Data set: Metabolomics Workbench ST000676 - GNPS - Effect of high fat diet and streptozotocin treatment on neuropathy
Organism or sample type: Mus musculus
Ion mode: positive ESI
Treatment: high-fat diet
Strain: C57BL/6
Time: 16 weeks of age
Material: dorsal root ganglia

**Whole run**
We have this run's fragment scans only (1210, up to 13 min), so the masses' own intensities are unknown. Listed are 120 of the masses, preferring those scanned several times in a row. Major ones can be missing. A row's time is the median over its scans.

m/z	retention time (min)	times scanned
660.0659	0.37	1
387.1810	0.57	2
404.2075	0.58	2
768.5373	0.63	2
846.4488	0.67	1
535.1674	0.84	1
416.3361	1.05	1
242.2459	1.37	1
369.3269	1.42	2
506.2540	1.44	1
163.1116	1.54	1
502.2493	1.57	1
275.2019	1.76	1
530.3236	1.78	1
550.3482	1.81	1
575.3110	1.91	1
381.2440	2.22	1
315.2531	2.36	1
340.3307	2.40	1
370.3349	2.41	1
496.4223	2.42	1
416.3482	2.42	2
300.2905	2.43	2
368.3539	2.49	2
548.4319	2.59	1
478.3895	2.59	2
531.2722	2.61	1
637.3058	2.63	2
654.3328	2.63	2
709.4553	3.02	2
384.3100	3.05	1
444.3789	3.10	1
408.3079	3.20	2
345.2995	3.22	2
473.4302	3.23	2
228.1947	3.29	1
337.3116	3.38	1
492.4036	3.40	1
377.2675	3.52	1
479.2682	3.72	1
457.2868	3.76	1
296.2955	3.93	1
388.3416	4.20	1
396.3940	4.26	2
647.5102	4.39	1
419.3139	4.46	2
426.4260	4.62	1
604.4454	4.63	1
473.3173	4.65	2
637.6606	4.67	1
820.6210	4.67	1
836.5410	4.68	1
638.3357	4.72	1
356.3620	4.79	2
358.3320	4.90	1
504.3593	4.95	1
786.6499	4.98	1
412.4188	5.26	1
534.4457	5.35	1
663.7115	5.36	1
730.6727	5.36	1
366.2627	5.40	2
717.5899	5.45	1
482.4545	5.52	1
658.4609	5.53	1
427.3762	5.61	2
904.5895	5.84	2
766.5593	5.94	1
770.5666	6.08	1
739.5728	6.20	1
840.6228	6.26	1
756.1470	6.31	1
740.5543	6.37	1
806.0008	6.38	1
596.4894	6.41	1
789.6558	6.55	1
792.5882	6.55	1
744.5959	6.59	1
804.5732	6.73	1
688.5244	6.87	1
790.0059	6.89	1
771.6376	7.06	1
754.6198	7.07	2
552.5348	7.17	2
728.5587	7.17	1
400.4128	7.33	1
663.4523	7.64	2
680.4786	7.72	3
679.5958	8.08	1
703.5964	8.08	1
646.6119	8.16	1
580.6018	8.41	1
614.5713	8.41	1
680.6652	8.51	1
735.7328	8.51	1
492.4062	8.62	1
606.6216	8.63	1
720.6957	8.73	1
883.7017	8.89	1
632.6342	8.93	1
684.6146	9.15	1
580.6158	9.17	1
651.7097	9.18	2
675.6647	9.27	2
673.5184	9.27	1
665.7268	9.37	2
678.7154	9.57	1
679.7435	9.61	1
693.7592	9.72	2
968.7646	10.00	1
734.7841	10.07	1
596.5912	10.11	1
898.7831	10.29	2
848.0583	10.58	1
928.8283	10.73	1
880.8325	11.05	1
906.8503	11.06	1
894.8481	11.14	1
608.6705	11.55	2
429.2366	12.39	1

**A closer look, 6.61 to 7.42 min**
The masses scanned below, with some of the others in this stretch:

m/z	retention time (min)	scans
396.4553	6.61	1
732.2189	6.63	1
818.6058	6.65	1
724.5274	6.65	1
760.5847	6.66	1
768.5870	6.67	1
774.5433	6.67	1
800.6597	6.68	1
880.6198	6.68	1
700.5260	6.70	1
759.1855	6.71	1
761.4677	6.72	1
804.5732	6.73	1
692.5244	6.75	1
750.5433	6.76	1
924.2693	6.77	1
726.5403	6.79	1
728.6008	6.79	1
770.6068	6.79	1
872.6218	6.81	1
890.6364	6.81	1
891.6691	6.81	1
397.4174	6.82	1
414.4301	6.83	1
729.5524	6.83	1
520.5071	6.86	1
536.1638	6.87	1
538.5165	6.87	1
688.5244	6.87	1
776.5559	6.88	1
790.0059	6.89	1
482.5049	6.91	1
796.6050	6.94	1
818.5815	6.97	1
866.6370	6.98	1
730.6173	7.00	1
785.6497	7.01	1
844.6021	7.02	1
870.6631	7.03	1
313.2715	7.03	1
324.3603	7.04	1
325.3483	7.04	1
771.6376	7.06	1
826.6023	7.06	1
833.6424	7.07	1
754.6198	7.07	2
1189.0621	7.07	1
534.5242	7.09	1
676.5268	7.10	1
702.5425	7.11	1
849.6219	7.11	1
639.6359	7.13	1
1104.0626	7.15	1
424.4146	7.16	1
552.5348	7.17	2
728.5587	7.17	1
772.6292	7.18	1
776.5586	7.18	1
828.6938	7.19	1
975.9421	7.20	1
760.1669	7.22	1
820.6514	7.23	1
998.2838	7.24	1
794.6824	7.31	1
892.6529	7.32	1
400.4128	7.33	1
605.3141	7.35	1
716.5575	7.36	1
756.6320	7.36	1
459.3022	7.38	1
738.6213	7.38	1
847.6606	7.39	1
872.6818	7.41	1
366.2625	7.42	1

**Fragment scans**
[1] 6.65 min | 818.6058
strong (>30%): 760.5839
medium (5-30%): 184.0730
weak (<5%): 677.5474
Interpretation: Best ion formula, uncertain: C48H85NO7P+. A better scan would help confirm this.

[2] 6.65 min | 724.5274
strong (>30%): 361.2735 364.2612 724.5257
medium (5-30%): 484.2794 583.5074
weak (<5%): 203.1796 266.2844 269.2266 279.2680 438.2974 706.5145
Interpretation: A weak lead: PE O-36:5, C41H74NO7P, [M+H]+. Estimated probability 0.59.
Fragment ions: 724.5257 C41H75NO7P+ (precursor); 706.5145 C41H73NO6P+ (loss of H2O); 583.5074 C39H67O3+; 484.2794 C25H43NO6P+; 361.2735 C23H37O3+; 279.2680 C19H35O+; 266.2844 C18H36N+; 203.1796 C15H23+

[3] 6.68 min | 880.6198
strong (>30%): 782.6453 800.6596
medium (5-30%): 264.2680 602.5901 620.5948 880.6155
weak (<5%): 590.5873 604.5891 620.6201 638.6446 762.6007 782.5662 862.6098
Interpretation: C46H90NO12S+; most likely C46H89NO12S as [M+H]+. No structure assigned. Estimated probability 0.97. Likely class: Sphingolipids.
Fragment ions: 880.6155 C46H90NO12S+ (precursor); 800.6596 C46H90NO9+ (loss of SO3); 782.6453 C46H88NO8+ (loss of H2O4S); 620.5948 C40H78NO3+; 264.2680 C18H34N+

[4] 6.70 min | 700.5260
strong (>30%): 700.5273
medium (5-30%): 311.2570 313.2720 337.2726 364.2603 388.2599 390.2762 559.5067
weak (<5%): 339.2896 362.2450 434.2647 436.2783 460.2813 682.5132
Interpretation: C39H75NO7P+; most likely C39H74NO7P as [M+H]+. No structure assigned. Estimated probability 0.87. Likely class: Glycerophospholipids. A better scan would help confirm this.
Fragment ions: 700.5273 C39H75NO7P+ (precursor); 682.5132 C39H73NO6P+ (loss of H2O); 559.5067 C37H67O3+; 460.2813 C23H43NO6P+; 434.2647 C21H41NO6P+; 390.2762 C20H41NO4P+; 388.2599 C20H39NO4P+; 364.2603 C18H39NO4P+; 339.2896 C21H39O3+; 337.2726 C21H37O3+; 313.2720 C19H37O3+; 311.2570 C19H35O3+

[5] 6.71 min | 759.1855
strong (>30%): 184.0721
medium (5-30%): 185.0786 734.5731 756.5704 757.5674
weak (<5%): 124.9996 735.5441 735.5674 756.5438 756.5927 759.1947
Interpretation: Ranked ion formulas (unconfirmed): C37H36NaO16+, score 0.11.

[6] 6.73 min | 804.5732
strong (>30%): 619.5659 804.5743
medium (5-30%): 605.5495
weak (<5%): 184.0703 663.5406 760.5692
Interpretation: Fragments are those of a phosphatidylserine. Mass fits PS 37:1, C43H82NO10P, as [M+H]+.
Fragment ions: 804.5743 C43H83NO10P+ (precursor); 619.5659 C40H75O4+; 605.5495 C39H73O4+

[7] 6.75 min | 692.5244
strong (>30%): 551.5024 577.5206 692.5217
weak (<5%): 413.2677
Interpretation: phosphatidylethanolamine; PE 32:0; C37H74NO8P; [M+H]+. Sum composition; the individual chains are not resolved.
Fragment ions: 692.5217 C37H75NO8P+ (precursor); 551.5024 C35H67O4+

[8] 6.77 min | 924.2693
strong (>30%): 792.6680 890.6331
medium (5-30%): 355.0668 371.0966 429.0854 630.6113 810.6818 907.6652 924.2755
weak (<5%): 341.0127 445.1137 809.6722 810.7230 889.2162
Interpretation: Likely siloxane background ion. A better scan would help confirm this. Estimated probability 0.93.

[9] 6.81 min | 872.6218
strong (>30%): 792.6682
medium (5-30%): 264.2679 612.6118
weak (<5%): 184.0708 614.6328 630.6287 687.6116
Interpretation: Best ion formula, uncertain: C48H90NO10S+. Another ion of the same compound would help confirm this. Estimated probability 0.53.
Fragment ions: 792.6682 C48H90NO7+ (loss of SO3); 612.6118 C39H82NOS+; 264.2679 C18H34N+

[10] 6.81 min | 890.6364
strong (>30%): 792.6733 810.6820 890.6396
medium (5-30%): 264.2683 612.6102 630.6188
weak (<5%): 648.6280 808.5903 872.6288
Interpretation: Ion formula C48H92NO11S+; adduct and structure open. Estimated probability 1.00. Likely class: Sphingolipids.
Fragment ions: 890.6396 C48H92NO11S+ (precursor); 810.6820 C48H92NO8+ (loss of SO3); 792.6733 C48H90NO7+ (loss of H2O4S); 630.6188 C42H80NO2+; 264.2683 C18H34N+

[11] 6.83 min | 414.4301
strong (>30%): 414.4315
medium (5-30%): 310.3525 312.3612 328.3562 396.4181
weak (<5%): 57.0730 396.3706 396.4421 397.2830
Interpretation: Ion C26H56NO2+; neutral C26H55NO2, RDBE 0; structure open.
Fragment ions: 414.4315 C26H56NO2+ (precursor); 396.4181 C26H54NO+ (loss of H2O); 328.3562 C21H46NO+ (loss of C5H10O); 312.3612 C21H46N+

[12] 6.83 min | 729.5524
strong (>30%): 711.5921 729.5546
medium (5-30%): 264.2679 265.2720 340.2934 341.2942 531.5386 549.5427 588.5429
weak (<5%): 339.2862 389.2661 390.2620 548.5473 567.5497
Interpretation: Ion formula C40H78N2O7P+; adduct and structure open. Another ion of the same compound would help confirm this.

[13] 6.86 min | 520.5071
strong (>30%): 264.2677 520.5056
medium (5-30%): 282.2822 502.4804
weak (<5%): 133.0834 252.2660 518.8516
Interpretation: Ion formula C34H66NO2+; adduct and structure open. Estimated probability 0.98. Likely class: Sphingolipids. A better scan would help confirm this.
Fragment ions: 520.5056 C34H66NO2+ (precursor); 264.2677 C18H34N+

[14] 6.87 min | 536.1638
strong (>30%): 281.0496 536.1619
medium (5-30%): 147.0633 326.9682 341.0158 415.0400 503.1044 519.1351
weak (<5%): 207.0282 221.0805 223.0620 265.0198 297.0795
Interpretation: Likely siloxane background ion. Estimated probability 0.95.

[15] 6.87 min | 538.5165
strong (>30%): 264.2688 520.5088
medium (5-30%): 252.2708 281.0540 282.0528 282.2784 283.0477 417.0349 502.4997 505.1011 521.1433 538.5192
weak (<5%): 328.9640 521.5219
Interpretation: Fragments are those of a ceramide. Mass fits Cer 18:1;O2/16:0, C34H67NO3, as [M+H]+.
Fragment ions: 538.5192 C34H68NO3+ (precursor); 520.5088 C34H66NO2+ (loss of H2O); 502.4997 C34H64NO+ (loss of 2 H2O); 282.2784 C18H36NO+; 264.2688 C18H34N+

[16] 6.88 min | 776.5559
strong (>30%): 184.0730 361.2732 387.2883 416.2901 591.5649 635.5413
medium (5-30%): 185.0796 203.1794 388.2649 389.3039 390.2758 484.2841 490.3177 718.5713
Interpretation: Ion formula C45H79NO7P+; adduct and structure open. Estimated probability 0.98. Likely class: Glycerophospholipids.
Fragment ions: 635.5413 C43H71O3+; 484.2841 C25H43NO6P+; 416.2901 C22H43NO4P+; 390.2758 C20H41NO4P+; 389.3039 C25H41O3+; 388.2649 C27H34NO+; 387.2883 C25H39O3+; 361.2732 C23H37O3+; 203.1794 C15H23+; 185.0796 C9H13O4+; 184.0730 C5H15NO4P+

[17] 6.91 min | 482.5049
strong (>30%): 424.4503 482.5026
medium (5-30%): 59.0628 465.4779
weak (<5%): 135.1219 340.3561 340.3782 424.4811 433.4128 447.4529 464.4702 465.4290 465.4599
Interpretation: Neutral losses: NH3 to 465.4779. Ranked ion formulas (unconfirmed): C30H64N3O+, score 0.89. The first would be C30H63N3O as [M+H]+. Under C30H64N3O+: assigned ions: 465.4779 C30H61N2O+, 424.4503 C28H58NO+, 340.3561 C22H46NO+.

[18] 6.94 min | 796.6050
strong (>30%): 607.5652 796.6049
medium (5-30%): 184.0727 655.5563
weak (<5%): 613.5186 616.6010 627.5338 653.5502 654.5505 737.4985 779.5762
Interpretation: Best ion formula, uncertain: C42H87NO10P+. Estimated probability 0.82. Likely class: Glycerophospholipids. A better scan would help confirm this.
Fragment ions: 796.6049 C42H87NO10P+ (precursor); 779.5762 C42H84O10P+ (loss of NH3); 627.5338 C41H71O4+; 613.5186 C40H69O4+; 607.5652 C39H75O4+; 184.0727 C5H15NO4P+

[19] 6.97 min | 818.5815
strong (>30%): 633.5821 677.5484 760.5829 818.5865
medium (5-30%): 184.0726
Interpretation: Best ion formula, uncertain: C42H86NNaO10P+. Another ion of the same compound would help confirm this. Estimated probability 0.76.
Fragment ions: 818.5865 C42H86NNaO10P+ (precursor); 677.5484 C38H78O7P+; 633.5821 C41H77O4+

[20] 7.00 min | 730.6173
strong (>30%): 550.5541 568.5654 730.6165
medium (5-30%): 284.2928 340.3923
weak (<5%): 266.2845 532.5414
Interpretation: Probably HexCer 36:0;O2, C42H83NO8, as [M+H]+. Estimated probability 0.81.
Fragment ions: 730.6165 C42H84NO8+ (precursor); 568.5654 C36H74NO3+; 550.5541 C36H72NO2+; 340.3923 C23H50N+; 284.2928 C18H38NO+

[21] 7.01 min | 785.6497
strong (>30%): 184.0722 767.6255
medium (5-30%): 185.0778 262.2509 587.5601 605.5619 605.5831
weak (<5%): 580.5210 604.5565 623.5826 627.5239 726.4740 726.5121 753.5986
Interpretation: sphingomyelin; SM 40:2;O2; C45H89N2O6P; [M+H]+.
Fragment ions: 605.5831 C40H77O3+; 262.2509 C18H32N+; 184.0722 C5H15NO4P+

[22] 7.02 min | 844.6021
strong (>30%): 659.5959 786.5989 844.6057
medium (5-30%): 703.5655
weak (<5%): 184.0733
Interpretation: C46H87NO10P+; most likely C46H86NO10P as [M+H]+. No structure assigned. Estimated probability 1.00. Likely class: Glycerophospholipids.
Fragment ions: 844.6057 C46H87NO10P+ (precursor); 786.5989 C44H85NO8P+ (loss of C2H2O2); 659.5959 C43H79O4+

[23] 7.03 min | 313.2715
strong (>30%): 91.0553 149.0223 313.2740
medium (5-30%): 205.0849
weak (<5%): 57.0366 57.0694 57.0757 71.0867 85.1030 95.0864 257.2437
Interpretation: Best ion formula, uncertain: C19H37O3+. May be an in-source fragment.

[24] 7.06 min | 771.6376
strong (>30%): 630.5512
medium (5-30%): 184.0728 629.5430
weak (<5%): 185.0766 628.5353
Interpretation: Best ion formula, uncertain: C44H88N2O6P+.

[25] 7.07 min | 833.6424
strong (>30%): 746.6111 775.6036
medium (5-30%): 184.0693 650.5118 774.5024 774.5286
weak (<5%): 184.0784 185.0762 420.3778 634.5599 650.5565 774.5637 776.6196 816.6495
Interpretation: Best ion formula, uncertain: C48H90NaO9+. Another ion of the same compound would help confirm this. Estimated probability 0.63.

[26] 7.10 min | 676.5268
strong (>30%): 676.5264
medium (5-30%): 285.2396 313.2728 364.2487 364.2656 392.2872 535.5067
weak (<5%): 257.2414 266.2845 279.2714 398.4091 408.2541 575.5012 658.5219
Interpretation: C37H75NO7P+; most likely C37H74NO7P as [M+H]+. No structure assigned. Estimated probability 0.88. Likely class: Glycerophospholipids. A better scan would help confirm this.
Fragment ions: 676.5264 C37H75NO7P+ (precursor); 575.5012 C37H67O4+; 535.5067 C35H67O3+; 364.2487 C21H34NO4+; 313.2728 C19H37O3+; 266.2845 C18H36N+

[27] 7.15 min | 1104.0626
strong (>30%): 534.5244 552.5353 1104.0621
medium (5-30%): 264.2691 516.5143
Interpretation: Best ion formula, uncertain: C70H139N2O6+. Some main peaks are unassigned, so the spectrum may be mixed.

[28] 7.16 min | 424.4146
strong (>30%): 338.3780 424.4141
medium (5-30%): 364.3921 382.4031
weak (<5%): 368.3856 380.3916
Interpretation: Ion formula C27H54NO2+; adduct and structure open. Estimated probability 0.98.
Fragment ions: 424.4141 C27H54NO2+ (precursor); 382.4031 C25H52NO+ (loss of C2H2O); 364.3921 C25H50N+ (loss of C2H4O2); 338.3780 C23H48N+ (loss of C4H6O2)

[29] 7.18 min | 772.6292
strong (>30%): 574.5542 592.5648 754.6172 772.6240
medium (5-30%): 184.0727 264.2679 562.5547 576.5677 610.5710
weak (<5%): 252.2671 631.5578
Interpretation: Lipid HexCer 38:1;O3 (C44H85NO9, [M+H]+); chains and positions are not fixed. Estimated probability 0.98.
Fragment ions: 772.6240 C44H86NO9+ (precursor); 754.6172 C44H84NO8+ (loss of H2O); 592.5648 C38H74NO3+; 576.5677 C38H74NO2+; 574.5542 C38H72NO2+; 562.5547 C37H72NO2+; 264.2679 C18H34N+

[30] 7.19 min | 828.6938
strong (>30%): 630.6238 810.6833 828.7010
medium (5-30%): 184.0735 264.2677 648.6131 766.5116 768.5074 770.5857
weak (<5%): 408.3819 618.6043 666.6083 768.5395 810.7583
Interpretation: C48H94NO9+; most likely C48H93NO9 as [M+H]+. No structure assigned. Estimated probability 0.93. Likely class: Sphingolipids. A better scan would help confirm this.
Fragment ions: 810.6833 C48H92NO8+ (loss of H2O); 264.2677 C18H34N+

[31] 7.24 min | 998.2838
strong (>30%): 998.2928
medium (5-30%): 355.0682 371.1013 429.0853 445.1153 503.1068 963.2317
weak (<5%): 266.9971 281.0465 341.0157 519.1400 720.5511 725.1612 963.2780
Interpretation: Likely siloxane background ion. Estimated probability 0.95.

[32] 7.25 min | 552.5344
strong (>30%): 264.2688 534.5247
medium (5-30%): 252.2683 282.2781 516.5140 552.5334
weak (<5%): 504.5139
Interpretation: The fragments point to ceramide: Cer 18:1;O2/17:0, C35H69NO3, [M+H]+.
Fragment ions: 552.5334 C35H70NO3+ (precursor); 534.5247 C35H68NO2+ (loss of H2O); 516.5140 C35H66NO+ (loss of 2 H2O); 282.2781 C18H36NO+; 264.2688 C18H34N+; 252.2683 C17H34N+

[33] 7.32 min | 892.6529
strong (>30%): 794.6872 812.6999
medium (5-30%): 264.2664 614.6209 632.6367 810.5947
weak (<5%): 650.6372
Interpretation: C48H94NO11S+; most likely C48H93NO11S as [M+H]+. No structure assigned. Estimated probability 0.98. Likely class: Sphingolipids.
Fragment ions: 812.6999 C48H94NO8+ (loss of SO3); 794.6872 C48H92NO7+ (loss of H2O4S); 614.6209 C42H80NO+

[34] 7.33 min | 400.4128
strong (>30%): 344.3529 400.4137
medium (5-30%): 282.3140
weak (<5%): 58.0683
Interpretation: C25H54NO2+; most likely C25H54NO2 as [M]+. No structure assigned. A better scan would help confirm this. Estimated probability 0.76.
Fragment ions: 400.4137 C25H54NO2+ (precursor); 344.3529 C21H46NO2+ (loss of C4H8); 282.3140 C19H40N+

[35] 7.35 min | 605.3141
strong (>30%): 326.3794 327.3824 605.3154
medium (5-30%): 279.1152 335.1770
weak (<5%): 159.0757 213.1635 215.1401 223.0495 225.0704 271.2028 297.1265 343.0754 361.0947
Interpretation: Ion formula C33H51O6P2+; adduct and structure open. A better scan would help confirm this.

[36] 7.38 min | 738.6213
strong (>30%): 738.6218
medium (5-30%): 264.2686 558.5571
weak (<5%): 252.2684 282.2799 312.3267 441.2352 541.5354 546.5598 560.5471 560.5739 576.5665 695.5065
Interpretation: Ion formula C44H84NO7+; adduct and structure open. Estimated probability 0.98. Likely class: Sphingolipids.
Fragment ions: 738.6218 C44H84NO7+ (precursor); 560.5739 C38H74NO+; 558.5571 C38H72NO+; 541.5354 C38H69O+; 282.2799 C18H36NO+; 264.2686 C18H34N+; 252.2684 C17H34N+

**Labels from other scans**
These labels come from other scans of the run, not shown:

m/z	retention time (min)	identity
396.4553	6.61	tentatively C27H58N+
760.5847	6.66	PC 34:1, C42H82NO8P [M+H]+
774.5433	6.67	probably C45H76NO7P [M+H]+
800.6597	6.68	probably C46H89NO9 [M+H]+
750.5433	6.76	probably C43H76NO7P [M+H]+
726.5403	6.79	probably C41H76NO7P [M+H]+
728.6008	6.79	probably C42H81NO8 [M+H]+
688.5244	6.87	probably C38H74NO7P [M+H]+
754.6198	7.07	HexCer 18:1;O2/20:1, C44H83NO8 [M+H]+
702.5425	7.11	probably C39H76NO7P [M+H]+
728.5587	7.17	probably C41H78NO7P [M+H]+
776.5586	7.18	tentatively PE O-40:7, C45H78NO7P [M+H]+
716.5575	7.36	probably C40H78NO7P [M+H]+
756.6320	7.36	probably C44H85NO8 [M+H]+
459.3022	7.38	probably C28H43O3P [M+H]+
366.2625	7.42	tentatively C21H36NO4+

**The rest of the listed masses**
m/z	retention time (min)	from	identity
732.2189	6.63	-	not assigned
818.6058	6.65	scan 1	tentatively C48H85NO7P+
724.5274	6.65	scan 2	tentatively PE O-36:5, C41H74NO7P [M+H]+
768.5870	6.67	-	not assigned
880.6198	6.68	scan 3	probably C46H89NO12S [M+H]+
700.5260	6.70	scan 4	probably C39H74NO7P [M+H]+
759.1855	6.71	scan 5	not assigned
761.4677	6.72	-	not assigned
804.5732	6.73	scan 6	PS 37:1, C43H82NO10P [M+H]+
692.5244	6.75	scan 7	PE 32:0, C37H74NO8P [M+H]+
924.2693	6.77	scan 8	probably a siloxane background ion
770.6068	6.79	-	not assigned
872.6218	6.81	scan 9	tentatively C48H90NO10S+
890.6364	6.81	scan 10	C48H92NO11S+
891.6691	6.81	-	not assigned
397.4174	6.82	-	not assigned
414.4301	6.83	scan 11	C26H56NO2+
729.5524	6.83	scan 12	probably C40H78N2O7P+
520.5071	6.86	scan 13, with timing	probably [M+H-H2O]+ of the molecule that gives 538.5165 (Cer 18:1;O2/16:0)
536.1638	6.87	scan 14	probably a siloxane background ion
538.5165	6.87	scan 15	Cer 18:1;O2/16:0, C34H67NO3 [M+H]+
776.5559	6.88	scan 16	C45H79NO7P+
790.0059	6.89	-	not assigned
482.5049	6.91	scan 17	not assigned
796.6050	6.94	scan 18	tentatively C42H87NO10P+
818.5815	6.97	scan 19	tentatively C42H86NNaO10P+
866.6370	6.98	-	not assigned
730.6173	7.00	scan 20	likely HexCer 36:0;O2, C42H83NO8 [M+H]+
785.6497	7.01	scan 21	SM 40:2;O2, C45H89N2O6P [M+H]+
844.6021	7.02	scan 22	probably C46H86NO10P [M+H]+
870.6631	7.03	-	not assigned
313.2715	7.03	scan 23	tentatively C19H37O3+
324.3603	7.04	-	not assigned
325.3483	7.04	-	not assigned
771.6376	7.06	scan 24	tentatively C44H88N2O6P+
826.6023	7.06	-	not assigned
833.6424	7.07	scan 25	tentatively C48H90NaO9+
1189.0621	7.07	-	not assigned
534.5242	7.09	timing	probably [M+H-H2O]+ of the molecule that gives 552.5348 (Cer 18:1;O2/17:0)
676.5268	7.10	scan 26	probably C37H74NO7P [M+H]+
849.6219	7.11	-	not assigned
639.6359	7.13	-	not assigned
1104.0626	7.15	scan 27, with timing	probably [2M+H]+ of the molecule that gives 552.5348 (Cer 18:1;O2/17:0)
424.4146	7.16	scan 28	C27H54NO2+
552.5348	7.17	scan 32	Cer 18:1;O2/17:0, C35H69NO3 [M+H]+
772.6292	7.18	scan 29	HexCer 38:1;O3, C44H85NO9 [M+H]+
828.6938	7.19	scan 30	probably C48H93NO9 [M+H]+
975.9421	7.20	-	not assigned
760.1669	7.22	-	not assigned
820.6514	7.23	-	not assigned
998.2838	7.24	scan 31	probably a siloxane background ion
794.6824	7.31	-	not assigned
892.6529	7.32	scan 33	probably C48H93NO11S [M+H]+
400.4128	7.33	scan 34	probably C25H54NO2 [M]+
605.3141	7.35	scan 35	probably C33H51O6P2+
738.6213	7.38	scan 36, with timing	probably [M+H-H2O]+ of the molecule that gives 756.6320 (C44H85NO8)
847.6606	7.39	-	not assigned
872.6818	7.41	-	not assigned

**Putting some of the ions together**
- At 6.87 min, 2 masses probably come from one molecule, Cer 18:1;O2/16:0 (C34H67NO3): 538.5165 [M+H]+ and 520.5071 [M+H-H2O]+.
- At 7.17 min, 3 masses probably come from one molecule, Cer 18:1;O2/17:0 (C35H69NO3): 552.5348 [M+H]+, 534.5242 [M+H-H2O]+ and 1104.0626 [2M+H]+.
- At 7.36 min, 2 masses probably come from one molecule, C44H85NO8: 756.6320 [M+H]+ and 738.6213 [M+H-H2O]+.